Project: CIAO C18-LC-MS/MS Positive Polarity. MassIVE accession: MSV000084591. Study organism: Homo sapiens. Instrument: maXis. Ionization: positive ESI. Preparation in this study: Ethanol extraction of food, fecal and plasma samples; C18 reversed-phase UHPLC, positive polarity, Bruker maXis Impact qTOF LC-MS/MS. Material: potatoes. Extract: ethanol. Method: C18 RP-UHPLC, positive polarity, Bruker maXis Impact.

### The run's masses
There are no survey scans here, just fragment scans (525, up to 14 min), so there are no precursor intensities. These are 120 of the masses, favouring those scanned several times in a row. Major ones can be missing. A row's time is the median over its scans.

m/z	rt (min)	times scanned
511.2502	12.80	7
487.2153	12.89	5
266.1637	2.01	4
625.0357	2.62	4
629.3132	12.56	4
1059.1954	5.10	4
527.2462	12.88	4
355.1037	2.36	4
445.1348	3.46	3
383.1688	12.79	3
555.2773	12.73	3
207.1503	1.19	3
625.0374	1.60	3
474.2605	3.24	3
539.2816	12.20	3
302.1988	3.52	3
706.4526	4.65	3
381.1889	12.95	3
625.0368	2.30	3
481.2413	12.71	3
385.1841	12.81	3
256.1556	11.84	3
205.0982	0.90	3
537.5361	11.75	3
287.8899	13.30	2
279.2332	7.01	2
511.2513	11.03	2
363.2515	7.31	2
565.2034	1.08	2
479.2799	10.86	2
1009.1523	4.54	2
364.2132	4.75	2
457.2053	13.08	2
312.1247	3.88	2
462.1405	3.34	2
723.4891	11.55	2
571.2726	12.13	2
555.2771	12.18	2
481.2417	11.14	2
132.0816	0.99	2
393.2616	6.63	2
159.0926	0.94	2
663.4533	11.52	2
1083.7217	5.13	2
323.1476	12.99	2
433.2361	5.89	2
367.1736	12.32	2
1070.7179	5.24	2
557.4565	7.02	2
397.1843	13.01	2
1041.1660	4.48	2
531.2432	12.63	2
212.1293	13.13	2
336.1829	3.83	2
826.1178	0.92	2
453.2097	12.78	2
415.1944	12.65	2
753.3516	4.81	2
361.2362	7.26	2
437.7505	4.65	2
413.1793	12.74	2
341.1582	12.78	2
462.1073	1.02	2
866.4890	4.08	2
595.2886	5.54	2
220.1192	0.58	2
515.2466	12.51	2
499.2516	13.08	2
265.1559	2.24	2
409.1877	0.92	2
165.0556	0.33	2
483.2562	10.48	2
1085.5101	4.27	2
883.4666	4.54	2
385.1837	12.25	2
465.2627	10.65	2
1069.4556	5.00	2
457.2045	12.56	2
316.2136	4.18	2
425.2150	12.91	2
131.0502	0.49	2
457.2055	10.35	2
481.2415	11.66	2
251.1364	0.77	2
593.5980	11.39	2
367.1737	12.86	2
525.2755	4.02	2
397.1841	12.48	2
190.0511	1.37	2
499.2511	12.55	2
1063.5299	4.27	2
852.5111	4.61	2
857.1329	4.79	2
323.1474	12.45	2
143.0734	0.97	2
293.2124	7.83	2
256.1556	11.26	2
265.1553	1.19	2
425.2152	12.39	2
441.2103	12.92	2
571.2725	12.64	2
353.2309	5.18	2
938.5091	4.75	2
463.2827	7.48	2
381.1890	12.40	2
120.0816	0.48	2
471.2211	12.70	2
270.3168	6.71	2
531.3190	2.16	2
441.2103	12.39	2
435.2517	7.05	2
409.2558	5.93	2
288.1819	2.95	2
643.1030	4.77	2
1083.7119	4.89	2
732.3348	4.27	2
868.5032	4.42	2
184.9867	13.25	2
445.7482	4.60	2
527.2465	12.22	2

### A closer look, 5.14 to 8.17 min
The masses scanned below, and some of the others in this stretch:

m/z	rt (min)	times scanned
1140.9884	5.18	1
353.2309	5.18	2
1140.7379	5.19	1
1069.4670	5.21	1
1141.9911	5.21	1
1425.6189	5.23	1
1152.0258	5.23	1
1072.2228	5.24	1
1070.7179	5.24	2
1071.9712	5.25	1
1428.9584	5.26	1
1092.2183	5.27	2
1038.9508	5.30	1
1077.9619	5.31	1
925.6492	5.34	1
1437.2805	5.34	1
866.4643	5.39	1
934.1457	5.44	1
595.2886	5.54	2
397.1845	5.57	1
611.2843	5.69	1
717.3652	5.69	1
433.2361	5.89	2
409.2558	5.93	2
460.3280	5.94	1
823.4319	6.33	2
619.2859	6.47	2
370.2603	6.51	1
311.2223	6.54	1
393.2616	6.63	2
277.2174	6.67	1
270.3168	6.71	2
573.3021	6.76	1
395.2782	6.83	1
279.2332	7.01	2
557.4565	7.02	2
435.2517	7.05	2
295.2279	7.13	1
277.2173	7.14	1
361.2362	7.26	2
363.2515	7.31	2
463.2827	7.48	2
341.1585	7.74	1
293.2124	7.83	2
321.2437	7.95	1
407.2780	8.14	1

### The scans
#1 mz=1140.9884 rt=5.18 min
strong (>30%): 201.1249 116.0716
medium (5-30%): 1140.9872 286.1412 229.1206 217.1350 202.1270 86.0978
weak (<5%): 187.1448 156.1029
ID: Small ions: 116.0716 C5H10NO2+, 86.0978 C5H12N+. Formula: undetermined. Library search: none.

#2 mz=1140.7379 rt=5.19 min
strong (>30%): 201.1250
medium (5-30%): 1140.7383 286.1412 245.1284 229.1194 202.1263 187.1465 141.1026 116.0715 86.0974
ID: Small ions: 116.0715 C5H10NO2+, 86.0974 C5H12N+. Formula: undetermined. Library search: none.

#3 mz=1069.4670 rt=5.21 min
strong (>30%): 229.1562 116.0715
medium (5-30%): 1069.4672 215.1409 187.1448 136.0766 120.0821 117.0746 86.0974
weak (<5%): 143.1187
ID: Small ions: 120.0821 C8H10N+, 116.0715 C5H10NO2+, 86.0974 C5H12N+. Formula: undetermined. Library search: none.

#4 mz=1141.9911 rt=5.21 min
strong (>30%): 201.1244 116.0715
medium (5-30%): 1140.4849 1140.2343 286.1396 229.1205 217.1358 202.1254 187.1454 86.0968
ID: Small ions: 116.0715 C5H10NO2+, 86.0968 C5H12N+. Formula: undetermined. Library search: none.

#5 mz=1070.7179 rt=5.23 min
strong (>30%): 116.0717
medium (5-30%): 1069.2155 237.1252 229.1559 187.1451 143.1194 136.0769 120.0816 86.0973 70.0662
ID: Small ions: 143.1194 C7H15N2O+, 136.0769 C8H10NO+, 120.0816 C8H10N+, 116.0717 C5H10NO2+, 86.0973 C5H12N+, 70.0662 C4H8N+. Formula: undetermined. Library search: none.

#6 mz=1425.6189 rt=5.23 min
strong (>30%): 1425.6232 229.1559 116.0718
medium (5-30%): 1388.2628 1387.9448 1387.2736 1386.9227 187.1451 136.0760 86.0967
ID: Small ions: 116.0718 C5H10NO2+, 86.0967 C5H12N+. Formula: undetermined. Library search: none.

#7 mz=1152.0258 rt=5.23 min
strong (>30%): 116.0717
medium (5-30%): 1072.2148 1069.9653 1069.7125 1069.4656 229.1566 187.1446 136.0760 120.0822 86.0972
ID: Small ions: 120.0822 C8H10N+, 116.0717 C5H10NO2+, 86.0972 C5H12N+. Formula: undetermined. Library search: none.

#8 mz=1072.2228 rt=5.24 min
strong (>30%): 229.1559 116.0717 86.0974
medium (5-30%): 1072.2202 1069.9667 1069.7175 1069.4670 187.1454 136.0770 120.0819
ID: Small ions: 136.0770 C8H10NO+, 120.0819 C8H10N+, 116.0717 C5H10NO2+, 86.0974 C5H12N+. Formula: undetermined. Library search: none.

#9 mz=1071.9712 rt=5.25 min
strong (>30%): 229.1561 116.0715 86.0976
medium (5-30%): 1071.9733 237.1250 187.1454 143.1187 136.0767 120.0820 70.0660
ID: Small ions: 120.0820 C8H10N+, 116.0715 C5H10NO2+, 86.0976 C5H12N+, 70.0660 C4H8N+. Formula: undetermined. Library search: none.

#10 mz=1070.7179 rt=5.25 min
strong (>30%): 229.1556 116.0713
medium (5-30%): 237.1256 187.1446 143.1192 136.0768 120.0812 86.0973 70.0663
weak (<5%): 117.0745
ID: Small ions: 143.1192 C7H15N2O+, 120.0812 C8H10N+, 116.0713 C5H10NO2+, 86.0973 C5H12N+, 70.0663 C4H8N+. Formula: undetermined. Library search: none.

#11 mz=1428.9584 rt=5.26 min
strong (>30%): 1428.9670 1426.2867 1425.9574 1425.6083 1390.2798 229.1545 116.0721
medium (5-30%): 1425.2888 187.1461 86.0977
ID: Small ions: 116.0721 C5H10NO2+, 86.0977 C5H12N+. Formula: undetermined. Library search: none.

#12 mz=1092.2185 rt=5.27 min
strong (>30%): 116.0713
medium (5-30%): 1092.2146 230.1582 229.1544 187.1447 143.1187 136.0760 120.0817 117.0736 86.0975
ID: Small ions: 120.0817 C8H10N+, 116.0713 C5H10NO2+, 86.0975 C5H12N+. Formula: undetermined. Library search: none.

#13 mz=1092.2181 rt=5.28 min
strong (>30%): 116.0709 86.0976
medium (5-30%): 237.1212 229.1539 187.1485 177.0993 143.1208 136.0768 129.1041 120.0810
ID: Small ions: 136.0768 C8H10NO+, 129.1041 C6H13N2O+, 120.0810 C8H10N+, 116.0709 C5H10NO2+, 86.0976 C5H12N+. Formula: undetermined. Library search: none.

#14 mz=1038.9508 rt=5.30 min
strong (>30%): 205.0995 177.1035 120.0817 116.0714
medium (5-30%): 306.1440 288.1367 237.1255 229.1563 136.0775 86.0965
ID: Small ions: 136.0775 C8H10NO+, 120.0817 C8H10N+, 116.0714 C5H10NO2+, 86.0965 C5H12N+. Formula: undetermined. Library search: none.

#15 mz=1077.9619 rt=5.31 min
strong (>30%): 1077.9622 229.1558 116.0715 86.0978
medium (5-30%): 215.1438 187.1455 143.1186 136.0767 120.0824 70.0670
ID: Small ions: 120.0824 C8H10N+, 116.0715 C5H10NO2+, 86.0978 C5H12N+. Formula: undetermined. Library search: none.

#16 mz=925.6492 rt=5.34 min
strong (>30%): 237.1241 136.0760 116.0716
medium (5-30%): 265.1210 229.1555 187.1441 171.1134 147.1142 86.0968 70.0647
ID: Small ions: 116.0716 C5H10NO2+, 86.0968 C5H12N+. Formula: undetermined. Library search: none.

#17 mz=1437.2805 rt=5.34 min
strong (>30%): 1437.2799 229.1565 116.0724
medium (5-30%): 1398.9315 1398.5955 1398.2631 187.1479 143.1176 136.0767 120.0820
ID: Small ions: 120.0820 C8H10N+, 116.0724 C5H10NO2+. Formula: undetermined. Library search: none.

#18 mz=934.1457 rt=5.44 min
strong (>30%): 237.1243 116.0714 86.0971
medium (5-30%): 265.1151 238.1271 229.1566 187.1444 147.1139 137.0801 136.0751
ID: Small ions: 147.1139 C6H15N2O2+, 116.0714 C5H10NO2+, 86.0971 C5H12N+. Formula: undetermined. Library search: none.

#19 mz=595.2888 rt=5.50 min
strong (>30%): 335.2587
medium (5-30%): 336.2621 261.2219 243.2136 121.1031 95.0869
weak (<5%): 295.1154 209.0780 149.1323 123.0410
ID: Likely the lipid LPI 18:3 (C27H47O12P, [M+H]+).
Fragment ions: m/z 95.0869 C7H11+; m/z 243.2136 C18H27+; m/z 261.2219 C18H29O+; m/z 295.1154 C22H15O+; m/z 335.2587 C21H35O3+

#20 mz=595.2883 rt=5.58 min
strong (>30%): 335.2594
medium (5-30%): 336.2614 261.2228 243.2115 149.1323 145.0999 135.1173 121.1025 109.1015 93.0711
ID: Likely the lipid LPI 18:3 (C27H47O12P, [M+H]+).
Fragment ions: m/z 93.0711 C7H9+; m/z 109.1015 C8H13+; m/z 121.1025 C9H13+; m/z 135.1173 C10H15+; m/z 243.2115 C18H27+; m/z 261.2228 C18H29O+; m/z 335.2594 C21H35O3+

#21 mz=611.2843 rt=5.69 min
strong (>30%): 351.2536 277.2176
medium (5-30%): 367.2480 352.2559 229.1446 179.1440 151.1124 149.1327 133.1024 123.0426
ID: Small ions: 133.1024 C10H13+. Formula: undetermined. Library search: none.

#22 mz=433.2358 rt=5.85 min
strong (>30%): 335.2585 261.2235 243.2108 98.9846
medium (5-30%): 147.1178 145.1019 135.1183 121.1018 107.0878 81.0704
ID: The ion is C21H38O7P+. Class: Glycerophospholipids.
Fragment ions: m/z 81.0704 C6H9+; m/z 98.9846 H4O4P+; m/z 121.1018 C9H13+; m/z 135.1183 C10H15+; m/z 145.1019 C11H13+; m/z 147.1178 C11H15+; m/z 261.2235 C18H29O+

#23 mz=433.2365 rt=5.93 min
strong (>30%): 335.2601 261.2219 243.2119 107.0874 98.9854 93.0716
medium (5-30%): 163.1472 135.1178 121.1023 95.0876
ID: Likely formula C21H37O7P ([M+H]+, ion C21H38O7P+). Class: Glycerophospholipids.
Fragment ions: m/z 98.9854 H4O4P+; m/z 121.1023 C9H13+; m/z 135.1178 C10H15+; m/z 243.2119 C18H27+; m/z 261.2219 C18H29O+; m/z 335.2601 C21H35O3+

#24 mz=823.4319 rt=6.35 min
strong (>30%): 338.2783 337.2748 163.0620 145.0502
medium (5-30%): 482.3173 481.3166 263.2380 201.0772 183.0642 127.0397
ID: Ion formula probably C39H67O18+.
Fragment ions: m/z 127.0397 C6H7O3+; m/z 145.0502 C6H9O4+; m/z 163.0620 C6H11O5+; m/z 201.0772 C9H13O5+; m/z 263.2380 C18H31O+; m/z 337.2748 C21H37O3+

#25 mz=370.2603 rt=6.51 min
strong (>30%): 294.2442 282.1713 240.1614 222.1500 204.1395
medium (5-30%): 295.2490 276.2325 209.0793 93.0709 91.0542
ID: The ion is C20H36NO5+.
Fragment ions: m/z 91.0542 C7H7+; m/z 93.0709 C7H9+; m/z 222.1500 C13H20NO2+; m/z 240.1614 C13H22NO3+; m/z 282.1713 C15H24NO4+; m/z 294.2442 C18H32NO2+

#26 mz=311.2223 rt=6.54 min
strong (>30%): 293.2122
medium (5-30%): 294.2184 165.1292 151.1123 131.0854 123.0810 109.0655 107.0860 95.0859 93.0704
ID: The ion is C18H31O4+.
Fragment ions: m/z 93.0704 C7H9+; m/z 95.0859 C7H11+; m/z 107.0860 C8H11+; m/z 109.0655 C7H9O+; m/z 123.0810 C8H11O+; m/z 151.1123 C10H15O+; m/z 165.1292 C11H17O+; m/z 293.2122 C18H29O3+

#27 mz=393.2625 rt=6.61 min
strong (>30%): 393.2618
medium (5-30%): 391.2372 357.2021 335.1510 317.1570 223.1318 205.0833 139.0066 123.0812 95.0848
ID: Formula: undetermined. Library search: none.

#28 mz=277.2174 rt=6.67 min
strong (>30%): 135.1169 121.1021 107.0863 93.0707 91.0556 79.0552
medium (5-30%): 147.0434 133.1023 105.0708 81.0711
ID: The ion is C18H29O2+. Class: Fatty Acyls.
Fragment ions: m/z 79.0552 C6H7+; m/z 81.0711 C6H9+; m/z 91.0556 C7H7+; m/z 93.0707 C7H9+; m/z 105.0708 C8H9+; m/z 107.0863 C8H11+; m/z 121.1021 C9H13+; m/z 133.1023 C10H13+; m/z 135.1169 C10H15+

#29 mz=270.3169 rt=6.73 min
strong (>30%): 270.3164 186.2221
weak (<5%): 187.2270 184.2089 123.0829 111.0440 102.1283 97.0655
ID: The ion is C18H40N+. Class: Organonitrogen compounds. This scan alone may not settle the call.
Fragment ions: m/z 102.1283 C6H16N+; m/z 186.2221 C12H28N+; m/z 270.3164 C18H40N+ (precursor)

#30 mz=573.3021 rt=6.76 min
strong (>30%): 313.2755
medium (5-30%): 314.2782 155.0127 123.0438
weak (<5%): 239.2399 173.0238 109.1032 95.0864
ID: Likely the lipid LPI 16:0 (C25H49O12P, [M+H]+).
Fragment ions: m/z 239.2399 C16H31O+; m/z 313.2755 C19H37O3+

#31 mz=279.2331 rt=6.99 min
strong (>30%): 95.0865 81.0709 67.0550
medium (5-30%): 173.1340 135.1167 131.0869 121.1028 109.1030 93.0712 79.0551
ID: The ion is C18H31O2+. Class: Fatty Acyls.
Fragment ions: m/z 67.0550 C5H7+; m/z 79.0551 C6H7+; m/z 81.0709 C6H9+; m/z 93.0712 C7H9+; m/z 95.0865 C7H11+; m/z 109.1030 C8H13+; m/z 121.1028 C9H13+; m/z 131.0869 C10H11+

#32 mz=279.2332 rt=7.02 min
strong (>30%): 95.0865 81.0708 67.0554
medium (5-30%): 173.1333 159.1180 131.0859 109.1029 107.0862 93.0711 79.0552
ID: The ion is C18H31O2+. Class: Fatty Acyls.
Fragment ions: m/z 67.0554 C5H7+; m/z 79.0552 C6H7+; m/z 81.0708 C6H9+; m/z 93.0711 C7H9+; m/z 95.0865 C7H11+; m/z 107.0862 C8H11+; m/z 109.1029 C8H13+; m/z 131.0859 C10H11+

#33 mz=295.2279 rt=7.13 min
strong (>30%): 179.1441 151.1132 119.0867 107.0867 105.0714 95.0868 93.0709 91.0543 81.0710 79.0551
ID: The ion is C18H31O3+.
Fragment ions: m/z 79.0551 C6H7+; m/z 81.0710 C6H9+; m/z 91.0543 C7H7+; m/z 93.0709 C7H9+; m/z 95.0868 C7H11+; m/z 105.0714 C8H9+; m/z 107.0867 C8H11+; m/z 119.0867 C9H11+; m/z 151.1132 C10H15O+; m/z 179.1441 C12H19O+

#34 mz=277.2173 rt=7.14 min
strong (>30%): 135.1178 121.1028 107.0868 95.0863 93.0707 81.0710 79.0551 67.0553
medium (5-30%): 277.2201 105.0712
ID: The ion is C18H29O2+.
Fragment ions: m/z 67.0553 C5H7+; m/z 79.0551 C6H7+; m/z 81.0710 C6H9+; m/z 93.0707 C7H9+; m/z 95.0863 C7H11+; m/z 105.0712 C8H9+; m/z 107.0868 C8H11+; m/z 121.1028 C9H13+; m/z 135.1178 C10H15+; m/z 277.2201 C18H29O2+ (precursor)

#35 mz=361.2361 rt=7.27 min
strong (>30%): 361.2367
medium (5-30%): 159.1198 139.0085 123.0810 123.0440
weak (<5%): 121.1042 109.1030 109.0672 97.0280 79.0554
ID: Ion formula probably C20H34NaO4+.

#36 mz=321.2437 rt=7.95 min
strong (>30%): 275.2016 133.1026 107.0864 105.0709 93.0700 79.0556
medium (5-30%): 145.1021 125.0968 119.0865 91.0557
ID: A weak lead: FA 18:4;O ethyl ester, C20H32O3, [M+H]+.
Fragment ions: m/z 79.0556 C6H7+; m/z 91.0557 C7H7+; m/z 93.0700 C7H9+; m/z 105.0709 C8H9+; m/z 107.0864 C8H11+; m/z 119.0865 C9H11+; m/z 125.0968 C8H13O+; m/z 133.1026 C10H13+; m/z 145.1021 C11H13+; m/z 275.2016 C18H27O2+

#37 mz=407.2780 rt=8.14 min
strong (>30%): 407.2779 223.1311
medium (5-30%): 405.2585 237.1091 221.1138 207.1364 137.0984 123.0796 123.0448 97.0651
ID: Ion formula probably C22H40NaO5+.
Fragment ions: m/z 97.0651 C6H9O+; m/z 123.0796 C6H12NaO+; m/z 207.1364 C11H20NaO2+; m/z 223.1311 C11H20NaO3+; m/z 407.2779 C22H40NaO5+ (precursor)

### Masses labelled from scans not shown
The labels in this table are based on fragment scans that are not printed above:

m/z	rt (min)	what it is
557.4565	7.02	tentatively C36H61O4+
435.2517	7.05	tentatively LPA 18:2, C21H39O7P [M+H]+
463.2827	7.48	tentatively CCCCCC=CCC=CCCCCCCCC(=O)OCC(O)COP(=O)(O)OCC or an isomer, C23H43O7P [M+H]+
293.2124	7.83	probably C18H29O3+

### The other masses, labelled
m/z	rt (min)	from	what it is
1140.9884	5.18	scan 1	unassigned
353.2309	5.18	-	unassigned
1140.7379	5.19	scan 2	unassigned
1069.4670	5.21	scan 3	unassigned
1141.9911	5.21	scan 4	unassigned
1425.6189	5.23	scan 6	unassigned
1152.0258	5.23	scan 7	unassigned
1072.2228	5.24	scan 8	unassigned
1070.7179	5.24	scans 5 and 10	unassigned
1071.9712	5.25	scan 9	unassigned
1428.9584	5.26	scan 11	unassigned
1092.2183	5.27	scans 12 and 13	unassigned
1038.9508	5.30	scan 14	unassigned
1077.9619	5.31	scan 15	unassigned
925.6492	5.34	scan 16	unassigned
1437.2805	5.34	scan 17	unassigned
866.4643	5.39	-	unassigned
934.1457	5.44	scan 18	unassigned
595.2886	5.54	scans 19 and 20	likely LPI 18:3, C27H47O12P [M+H]+
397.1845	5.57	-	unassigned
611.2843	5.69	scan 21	unassigned
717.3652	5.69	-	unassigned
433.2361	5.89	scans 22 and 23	probably C21H37O7P [M+H]+
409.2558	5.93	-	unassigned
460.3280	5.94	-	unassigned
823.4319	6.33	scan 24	tentatively C39H67O18+
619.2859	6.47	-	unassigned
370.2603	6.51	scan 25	C20H36NO5+
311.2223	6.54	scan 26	C18H31O4+
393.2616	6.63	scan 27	unassigned
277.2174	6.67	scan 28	C18H29O2+
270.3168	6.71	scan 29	probably C18H40N+
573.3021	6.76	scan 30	likely LPI 16:0, C25H49O12P [M+H]+
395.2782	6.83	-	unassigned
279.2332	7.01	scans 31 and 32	C18H31O2+
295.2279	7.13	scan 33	C18H31O3+
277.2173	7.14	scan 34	C18H29O2+
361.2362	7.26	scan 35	tentatively C20H34NaO4+
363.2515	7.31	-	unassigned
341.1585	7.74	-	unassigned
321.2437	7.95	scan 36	tentatively FA 18:4;O ethyl ester, C20H32O3 [M+H]+
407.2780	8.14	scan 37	tentatively C22H40NaO5+